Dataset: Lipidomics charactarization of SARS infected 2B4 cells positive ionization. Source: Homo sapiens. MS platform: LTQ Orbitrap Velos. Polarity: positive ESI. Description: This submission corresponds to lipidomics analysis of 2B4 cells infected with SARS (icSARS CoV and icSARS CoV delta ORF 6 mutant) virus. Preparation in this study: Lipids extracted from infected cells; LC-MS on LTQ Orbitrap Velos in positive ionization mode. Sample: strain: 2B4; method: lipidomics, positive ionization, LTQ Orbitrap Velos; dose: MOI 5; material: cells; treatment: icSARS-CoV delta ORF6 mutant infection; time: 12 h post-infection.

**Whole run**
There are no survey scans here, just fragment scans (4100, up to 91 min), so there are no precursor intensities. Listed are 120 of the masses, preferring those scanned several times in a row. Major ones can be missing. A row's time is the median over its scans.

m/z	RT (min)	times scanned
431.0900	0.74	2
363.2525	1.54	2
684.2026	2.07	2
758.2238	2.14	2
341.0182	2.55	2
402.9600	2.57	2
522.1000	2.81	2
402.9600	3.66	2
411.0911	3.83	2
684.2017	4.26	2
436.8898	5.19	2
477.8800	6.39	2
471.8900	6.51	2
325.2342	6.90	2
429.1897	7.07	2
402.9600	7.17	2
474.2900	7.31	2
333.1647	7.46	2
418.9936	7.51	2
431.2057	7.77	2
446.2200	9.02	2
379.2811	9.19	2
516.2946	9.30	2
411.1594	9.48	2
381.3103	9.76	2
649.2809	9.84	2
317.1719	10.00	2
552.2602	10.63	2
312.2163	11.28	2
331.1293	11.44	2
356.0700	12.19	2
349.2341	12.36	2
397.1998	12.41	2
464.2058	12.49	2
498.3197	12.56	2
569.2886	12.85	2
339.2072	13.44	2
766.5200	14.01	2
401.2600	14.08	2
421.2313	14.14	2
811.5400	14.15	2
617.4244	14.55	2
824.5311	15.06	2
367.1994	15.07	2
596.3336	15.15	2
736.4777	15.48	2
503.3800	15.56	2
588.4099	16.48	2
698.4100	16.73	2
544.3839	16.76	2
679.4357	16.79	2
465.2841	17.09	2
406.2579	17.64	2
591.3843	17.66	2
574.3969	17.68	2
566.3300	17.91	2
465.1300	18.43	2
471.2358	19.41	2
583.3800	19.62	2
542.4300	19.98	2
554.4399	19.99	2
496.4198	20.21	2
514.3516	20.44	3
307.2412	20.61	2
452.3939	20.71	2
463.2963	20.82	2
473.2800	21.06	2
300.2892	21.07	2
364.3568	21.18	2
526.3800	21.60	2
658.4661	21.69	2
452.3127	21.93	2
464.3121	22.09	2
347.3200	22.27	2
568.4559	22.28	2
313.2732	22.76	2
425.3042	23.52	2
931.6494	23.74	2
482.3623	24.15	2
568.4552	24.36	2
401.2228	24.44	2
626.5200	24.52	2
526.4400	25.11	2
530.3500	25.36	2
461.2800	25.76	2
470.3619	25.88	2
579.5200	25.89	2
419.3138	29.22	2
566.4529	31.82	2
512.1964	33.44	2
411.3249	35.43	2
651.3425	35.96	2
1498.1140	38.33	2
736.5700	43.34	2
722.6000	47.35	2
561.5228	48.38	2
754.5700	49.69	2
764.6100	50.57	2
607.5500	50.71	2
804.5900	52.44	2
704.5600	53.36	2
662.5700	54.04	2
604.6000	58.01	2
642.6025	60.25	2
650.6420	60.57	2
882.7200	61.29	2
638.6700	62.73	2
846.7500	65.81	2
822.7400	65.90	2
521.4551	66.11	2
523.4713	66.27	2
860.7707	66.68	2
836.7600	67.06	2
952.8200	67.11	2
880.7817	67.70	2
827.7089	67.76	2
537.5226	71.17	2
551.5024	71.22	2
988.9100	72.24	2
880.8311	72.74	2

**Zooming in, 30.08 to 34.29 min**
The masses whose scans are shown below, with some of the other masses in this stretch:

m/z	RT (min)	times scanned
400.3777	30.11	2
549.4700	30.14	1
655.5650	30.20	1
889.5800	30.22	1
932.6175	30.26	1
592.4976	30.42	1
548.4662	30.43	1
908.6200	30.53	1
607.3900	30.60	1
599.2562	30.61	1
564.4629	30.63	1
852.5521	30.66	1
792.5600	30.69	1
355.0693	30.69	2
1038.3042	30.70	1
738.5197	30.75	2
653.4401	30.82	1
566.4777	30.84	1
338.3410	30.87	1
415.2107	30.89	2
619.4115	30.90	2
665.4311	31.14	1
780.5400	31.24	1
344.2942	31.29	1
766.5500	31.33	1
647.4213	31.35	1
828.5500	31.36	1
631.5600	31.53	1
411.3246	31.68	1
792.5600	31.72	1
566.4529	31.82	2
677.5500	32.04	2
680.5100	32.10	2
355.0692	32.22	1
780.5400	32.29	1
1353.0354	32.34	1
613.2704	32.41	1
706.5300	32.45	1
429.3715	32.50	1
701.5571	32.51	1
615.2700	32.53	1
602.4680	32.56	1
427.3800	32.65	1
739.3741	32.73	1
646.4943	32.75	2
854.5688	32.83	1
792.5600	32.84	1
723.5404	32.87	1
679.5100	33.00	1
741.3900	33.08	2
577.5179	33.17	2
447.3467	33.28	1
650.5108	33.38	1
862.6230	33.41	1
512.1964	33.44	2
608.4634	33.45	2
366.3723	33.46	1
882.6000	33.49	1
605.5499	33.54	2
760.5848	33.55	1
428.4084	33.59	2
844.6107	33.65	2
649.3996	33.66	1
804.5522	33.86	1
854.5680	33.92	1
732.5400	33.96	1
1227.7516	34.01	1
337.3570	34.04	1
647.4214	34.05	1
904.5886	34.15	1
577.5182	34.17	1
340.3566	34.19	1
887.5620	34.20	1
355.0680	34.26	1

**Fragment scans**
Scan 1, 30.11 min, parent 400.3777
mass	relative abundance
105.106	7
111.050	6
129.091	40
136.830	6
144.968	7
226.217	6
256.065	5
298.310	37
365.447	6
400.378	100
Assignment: Ion C24H50NO3+, likely [M+H]+ of C24H49NO3; structure open. (p = 0.70).
Peaks: 129.091 = C7H13O2+; 226.217 = C14H28NO+; 298.310 = C19H40NO+; 400.378 = precursor

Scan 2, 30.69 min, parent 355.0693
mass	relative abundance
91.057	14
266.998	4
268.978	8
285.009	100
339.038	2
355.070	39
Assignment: Likely siloxane background ion. (p = 0.95)

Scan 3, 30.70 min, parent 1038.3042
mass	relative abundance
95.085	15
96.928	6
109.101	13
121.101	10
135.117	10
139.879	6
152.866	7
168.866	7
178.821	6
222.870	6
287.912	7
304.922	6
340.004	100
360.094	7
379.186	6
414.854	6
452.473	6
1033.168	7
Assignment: Small ions: 135.117 C10H15+, 121.101 C9H13+, 109.101 C8H13+, 95.085 C7H11+.

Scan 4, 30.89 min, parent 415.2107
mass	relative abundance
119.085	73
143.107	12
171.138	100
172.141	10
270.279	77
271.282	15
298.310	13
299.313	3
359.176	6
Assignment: Tentative composition C24H31O6+. This scan alone may not settle the call. (p = 0.69).
Candidates for C24H30O6 [M+H]+, with the chance of each: Dimethyldibenzylidene sorbitol, Cc1ccc(C2OC3COC(c4ccc(C)c(C)c4)OC3C(C(O)CO)O2)cc1C, p=0.11; CCc1ccc(C2OC3COC(c4ccc(CC)cc4)OC3C(C(O)CO)O2)cc1, p=0.06; something else, p=0.83
Peaks: 119.085 = C9H11+; 143.107 = C8H15O2+; 171.138 = C10H19O2+

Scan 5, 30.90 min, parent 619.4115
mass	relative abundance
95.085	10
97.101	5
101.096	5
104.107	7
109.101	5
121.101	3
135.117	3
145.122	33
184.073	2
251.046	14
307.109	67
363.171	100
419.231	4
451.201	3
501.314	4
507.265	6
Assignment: Small ions: 109.101 C8H13+, 104.107 C5H14NO+, 95.085 C7H11+.

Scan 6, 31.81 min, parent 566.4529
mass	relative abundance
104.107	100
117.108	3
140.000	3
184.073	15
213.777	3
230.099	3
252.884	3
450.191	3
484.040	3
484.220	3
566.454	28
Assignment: Likely the lipid LPC O-22:0 (C30H64NO6P, [M+H]+). (p = 0.80).
Peaks: 104.107 = C5H14NO+; 184.073 = C5H15NO4P+; 566.454 = precursor

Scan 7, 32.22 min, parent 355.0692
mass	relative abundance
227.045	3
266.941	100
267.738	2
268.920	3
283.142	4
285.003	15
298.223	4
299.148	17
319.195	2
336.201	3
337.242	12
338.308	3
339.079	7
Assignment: Likely siloxane background ion. This scan alone may not settle the call. (p = 0.93)

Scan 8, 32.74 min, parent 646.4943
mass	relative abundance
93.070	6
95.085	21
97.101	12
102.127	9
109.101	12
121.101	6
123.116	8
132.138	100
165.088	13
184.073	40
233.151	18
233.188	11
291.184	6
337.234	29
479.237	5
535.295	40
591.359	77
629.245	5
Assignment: Small ions: 132.138 C7H18NO+, 123.116 C9H15+, 121.101 C9H13+, 109.101 C8H13+, 102.127 C6H16N+, 97.101 C7H13+, 95.085 C7H11+, 93.070 C7H9+.

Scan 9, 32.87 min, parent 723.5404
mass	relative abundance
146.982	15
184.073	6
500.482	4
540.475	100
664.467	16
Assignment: Tentatively the lipid SM 34:2;O2 (C39H77N2O6P, [M+Na]+). (p = 0.53).
Peaks: 146.982 = C2H5NaO4P+; 664.467 = C36H68NNaO6P+ (C3H9N lost)

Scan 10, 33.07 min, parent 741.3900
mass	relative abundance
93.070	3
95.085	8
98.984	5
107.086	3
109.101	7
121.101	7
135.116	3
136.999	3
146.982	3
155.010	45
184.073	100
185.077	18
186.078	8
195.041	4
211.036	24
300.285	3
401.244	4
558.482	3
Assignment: Small ions: 121.101 C9H13+, 109.101 C8H13+, 95.085 C7H11+.

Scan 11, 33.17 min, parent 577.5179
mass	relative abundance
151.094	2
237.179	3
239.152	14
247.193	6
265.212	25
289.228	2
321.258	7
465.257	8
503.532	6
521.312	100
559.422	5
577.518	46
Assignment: Tentative composition C37H69O4+. This scan alone may not settle the call. Some main peaks are unassigned, so the spectrum may be mixed.

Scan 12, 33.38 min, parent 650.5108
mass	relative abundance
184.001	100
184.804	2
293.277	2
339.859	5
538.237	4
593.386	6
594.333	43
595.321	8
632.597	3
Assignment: Tentative composition C35H73NO7P+. (p = 0.68).
Peaks: 184.001 = C3H7NO6P+

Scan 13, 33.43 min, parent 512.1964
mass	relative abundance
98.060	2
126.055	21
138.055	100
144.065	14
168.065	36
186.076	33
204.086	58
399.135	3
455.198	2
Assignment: Tentatively globo-H, CC(=O)NC1C(O)OC(CO)C(O)C1OC1OC(CO)C(O)C(O)C1OC1OC(C)C(O)C(O)C1O or a related isomer (C20H35NO15, [M+H-H2O]+). (p = 0.52). Class: Organooxygen compounds.
Candidates for C20H35NO15 [M+H-H2O]+, with the chance of each: globo-H, CC(=O)NC1C(O)OC(CO)C(O)C1OC1OC(CO)C(O)C(O)C1OC1OC(C)C(O)C(O)C1O, p=0.27; Glycan Le-X Trisaccharide, CC(=O)NC1C(O)OC(CO)C(OC2OC(CO)C(O)C(O)C2O)C1OC1OC(C)C(O)C(O)C1O, p=0.08; Glycan Le-A Trisaccharide, CC(=O)NC1C(O)OC(CO)C(OC2OC(C)C(O)C(O)C2O)C1OC1OC(CO)C(O)C(O)C1O, p=0.06; something else, p=0.59
Peaks: 126.055 = C6H8NO2+; 138.055 = C7H8NO2+; 144.065 = C6H10NO3+; 168.065 = C8H10NO3+; 186.076 = C8H12NO4+; 204.086 = C8H14NO5+

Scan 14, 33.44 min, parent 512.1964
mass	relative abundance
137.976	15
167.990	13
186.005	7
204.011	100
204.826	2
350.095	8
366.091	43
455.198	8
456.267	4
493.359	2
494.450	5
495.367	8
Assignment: Tentatively globo-H, CC(=O)NC1C(O)OC(CO)C(O)C1OC1OC(CO)C(O)C(O)C1OC1OC(C)C(O)C(O)C1O or a related isomer (C20H35NO15, [M+H-H2O]+). (p = 0.52). Class: Organooxygen compounds. This scan alone may not settle the call.
Candidates for C20H35NO15 [M+H-H2O]+, with the chance of each: globo-H, CC(=O)NC1C(O)OC(CO)C(O)C1OC1OC(CO)C(O)C(O)C1OC1OC(C)C(O)C(O)C1O, p=0.28; Glycan Le-X Trisaccharide, CC(=O)NC1C(O)OC(CO)C(OC2OC(CO)C(O)C(O)C2O)C1OC1OC(C)C(O)C(O)C1O, p=0.07; Glycan Le-A Trisaccharide, CC(=O)NC1C(O)OC(CO)C(OC2OC(C)C(O)C(O)C2O)C1OC1OC(CO)C(O)C(O)C1O, p=0.05; something else, p=0.60

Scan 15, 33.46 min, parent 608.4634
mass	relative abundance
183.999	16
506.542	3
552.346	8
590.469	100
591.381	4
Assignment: Tentative composition C32H67NO7P+. Some main peaks are unassigned, so the spectrum may be mixed.

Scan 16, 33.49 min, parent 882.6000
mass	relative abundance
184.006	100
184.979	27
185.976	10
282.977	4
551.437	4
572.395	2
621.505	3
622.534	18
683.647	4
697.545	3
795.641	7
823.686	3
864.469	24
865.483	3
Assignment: Tentatively the lipid PI 36:1 (C45H85O13P, [M+NH4]+). Another ion of the same compound would help confirm this. (p = 0.60).
Peaks: 622.534 = C38H73NO3P+

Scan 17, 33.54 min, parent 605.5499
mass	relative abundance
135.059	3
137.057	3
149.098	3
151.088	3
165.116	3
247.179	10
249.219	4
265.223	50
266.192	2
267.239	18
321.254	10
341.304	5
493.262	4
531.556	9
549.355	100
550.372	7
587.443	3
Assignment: Tentative composition C39H73O4+. Some main peaks are unassigned, so the spectrum may be mixed.

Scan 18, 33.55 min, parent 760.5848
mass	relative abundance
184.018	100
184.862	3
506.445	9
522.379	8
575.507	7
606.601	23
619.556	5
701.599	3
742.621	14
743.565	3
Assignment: The ion is C42H83NO8P+. This scan alone may not settle the call. Some main peaks are unassigned, so the spectrum may be mixed.

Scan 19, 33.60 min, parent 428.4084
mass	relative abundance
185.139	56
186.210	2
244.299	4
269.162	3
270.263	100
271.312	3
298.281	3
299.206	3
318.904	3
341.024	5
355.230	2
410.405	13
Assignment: Tentative composition C26H54NO3+. This scan alone may not settle the call.

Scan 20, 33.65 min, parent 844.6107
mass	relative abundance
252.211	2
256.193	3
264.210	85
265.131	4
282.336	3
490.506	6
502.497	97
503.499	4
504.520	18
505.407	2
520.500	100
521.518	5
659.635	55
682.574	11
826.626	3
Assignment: The ion is C46H86NO12+. This scan alone may not settle the call.

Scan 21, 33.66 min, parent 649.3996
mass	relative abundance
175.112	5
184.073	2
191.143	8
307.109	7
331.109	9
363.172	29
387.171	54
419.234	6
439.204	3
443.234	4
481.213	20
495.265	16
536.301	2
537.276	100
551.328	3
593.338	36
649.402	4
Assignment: Mass differences fit C4H8 to 593.338. Tentative formulas, best first: C40H58O5P+ 0.43.

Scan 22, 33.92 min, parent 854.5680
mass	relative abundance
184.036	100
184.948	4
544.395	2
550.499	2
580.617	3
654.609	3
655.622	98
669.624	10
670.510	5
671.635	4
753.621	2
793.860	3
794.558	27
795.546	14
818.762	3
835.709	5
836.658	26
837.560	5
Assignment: Tentative composition C50H81NO8P+.

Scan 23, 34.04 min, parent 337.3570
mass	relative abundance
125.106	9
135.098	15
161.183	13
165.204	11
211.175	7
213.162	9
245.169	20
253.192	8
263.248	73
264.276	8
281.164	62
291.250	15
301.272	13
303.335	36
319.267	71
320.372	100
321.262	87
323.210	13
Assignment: Tentative composition C22H45N2+. Some main peaks are unassigned, so the spectrum may be mixed.

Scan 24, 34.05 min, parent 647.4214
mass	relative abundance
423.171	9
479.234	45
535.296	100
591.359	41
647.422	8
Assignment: Mass differences fit C4H8 to 591.359. Tentative formulas, best first: C30H63O14+ 0.39.

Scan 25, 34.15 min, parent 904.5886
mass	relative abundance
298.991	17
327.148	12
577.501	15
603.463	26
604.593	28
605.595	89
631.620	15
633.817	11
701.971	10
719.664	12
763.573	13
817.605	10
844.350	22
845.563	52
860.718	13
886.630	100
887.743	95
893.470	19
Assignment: Tentative composition C47H87NO13P+. This scan alone may not settle the call.

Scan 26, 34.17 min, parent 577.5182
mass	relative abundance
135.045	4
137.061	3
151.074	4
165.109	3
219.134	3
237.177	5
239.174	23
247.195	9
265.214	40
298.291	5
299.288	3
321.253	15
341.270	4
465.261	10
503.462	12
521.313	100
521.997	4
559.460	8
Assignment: Tentative composition C37H69O4+. This scan alone may not settle the call.

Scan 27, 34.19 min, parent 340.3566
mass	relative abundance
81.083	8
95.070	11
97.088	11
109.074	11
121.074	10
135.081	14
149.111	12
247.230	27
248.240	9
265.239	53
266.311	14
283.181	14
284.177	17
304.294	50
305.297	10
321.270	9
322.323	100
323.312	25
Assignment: Tentative composition C22H46NO+.

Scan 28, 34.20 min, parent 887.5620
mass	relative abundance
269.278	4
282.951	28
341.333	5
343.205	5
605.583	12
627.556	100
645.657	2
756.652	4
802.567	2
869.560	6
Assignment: Ion C45H85NaO13P+, likely [M+Na]+ of C45H85O13P; structure open. (p = 0.92). Class: Glycerophospholipids. This scan alone may not settle the call.
Peaks: 343.205 = C25H27O+; 605.583 = C38H78NaO3+; 627.556 = C38H75O6+

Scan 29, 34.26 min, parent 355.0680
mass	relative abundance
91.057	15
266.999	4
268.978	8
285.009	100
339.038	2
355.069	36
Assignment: Likely siloxane background ion. (p = 0.95)

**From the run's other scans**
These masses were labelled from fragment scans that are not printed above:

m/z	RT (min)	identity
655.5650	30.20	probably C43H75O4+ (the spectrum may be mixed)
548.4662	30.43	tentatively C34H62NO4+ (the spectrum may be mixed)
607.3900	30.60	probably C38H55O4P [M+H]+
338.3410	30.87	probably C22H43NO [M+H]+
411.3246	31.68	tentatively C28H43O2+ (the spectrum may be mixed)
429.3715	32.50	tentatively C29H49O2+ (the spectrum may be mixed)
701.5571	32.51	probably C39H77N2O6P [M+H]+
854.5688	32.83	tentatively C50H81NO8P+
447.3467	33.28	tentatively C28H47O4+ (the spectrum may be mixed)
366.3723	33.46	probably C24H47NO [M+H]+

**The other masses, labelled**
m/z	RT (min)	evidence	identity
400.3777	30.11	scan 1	probably C24H49NO3 [M+H]+
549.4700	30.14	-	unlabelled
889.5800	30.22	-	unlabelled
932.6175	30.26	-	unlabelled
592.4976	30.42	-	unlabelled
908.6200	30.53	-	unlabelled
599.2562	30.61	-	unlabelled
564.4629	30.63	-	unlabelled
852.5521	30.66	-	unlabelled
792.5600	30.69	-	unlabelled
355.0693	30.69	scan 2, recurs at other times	probably a siloxane background ion (perhaps background, or a peak's tail)
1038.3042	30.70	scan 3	unlabelled
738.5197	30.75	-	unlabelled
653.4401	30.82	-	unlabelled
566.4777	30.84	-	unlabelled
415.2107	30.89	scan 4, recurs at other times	tentatively C24H31O6+ (perhaps background, or a peak's tail)
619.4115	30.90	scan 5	unlabelled
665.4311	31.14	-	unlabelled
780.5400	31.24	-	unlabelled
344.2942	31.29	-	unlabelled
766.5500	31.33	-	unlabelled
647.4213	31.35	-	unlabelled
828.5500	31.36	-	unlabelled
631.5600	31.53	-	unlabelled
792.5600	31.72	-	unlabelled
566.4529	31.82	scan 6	likely LPC O-22:0, C30H64NO6P [M+H]+
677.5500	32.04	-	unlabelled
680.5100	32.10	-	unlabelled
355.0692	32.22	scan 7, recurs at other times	probably a siloxane background ion (perhaps background, or a peak's tail)
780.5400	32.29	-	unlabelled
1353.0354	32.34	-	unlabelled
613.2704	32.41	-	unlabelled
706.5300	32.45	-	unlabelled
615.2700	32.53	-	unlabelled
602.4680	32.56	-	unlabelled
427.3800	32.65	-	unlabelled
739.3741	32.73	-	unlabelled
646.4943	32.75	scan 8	unlabelled
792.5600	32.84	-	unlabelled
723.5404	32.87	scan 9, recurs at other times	tentatively SM 34:2;O2, C39H77N2O6P [M+Na]+ (perhaps background, or a peak's tail)
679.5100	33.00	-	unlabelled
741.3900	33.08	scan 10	unlabelled
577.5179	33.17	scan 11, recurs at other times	tentatively C37H69O4+ (the spectrum may be mixed) (perhaps background, or a peak's tail)
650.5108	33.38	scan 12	tentatively C35H73NO7P+
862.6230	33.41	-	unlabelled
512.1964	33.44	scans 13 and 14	tentatively globo-H or an isomer, C20H35NO15 [M+H-H2O]+
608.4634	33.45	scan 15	tentatively C32H67NO7P+ (the spectrum may be mixed)
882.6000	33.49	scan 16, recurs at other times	tentatively PI 36:1, C45H85O13P [M+NH4]+ (perhaps background, or a peak's tail)
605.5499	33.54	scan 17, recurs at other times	tentatively C39H73O4+ (the spectrum may be mixed) (perhaps background, or a peak's tail)
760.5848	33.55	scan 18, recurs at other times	probably C42H83NO8P+ (the spectrum may be mixed) (perhaps background, or a peak's tail)
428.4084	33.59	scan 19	tentatively C26H54NO3+
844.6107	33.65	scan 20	probably C46H86NO12+
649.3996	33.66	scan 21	unlabelled
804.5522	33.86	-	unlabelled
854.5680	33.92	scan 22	tentatively C50H81NO8P+
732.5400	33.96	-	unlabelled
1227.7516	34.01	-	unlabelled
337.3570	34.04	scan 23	tentatively C22H45N2+ (the spectrum may be mixed)
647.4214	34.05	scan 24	unlabelled
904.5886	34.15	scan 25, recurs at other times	tentatively C47H87NO13P+ (perhaps background, or a peak's tail)
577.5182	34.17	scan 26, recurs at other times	tentatively C37H69O4+ (perhaps background, or a peak's tail)
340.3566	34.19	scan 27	tentatively C22H46NO+
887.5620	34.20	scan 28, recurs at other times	probably C45H85O13P [M+Na]+ (perhaps background, or a peak's tail)
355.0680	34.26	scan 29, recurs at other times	probably a siloxane background ion (perhaps background, or a peak's tail)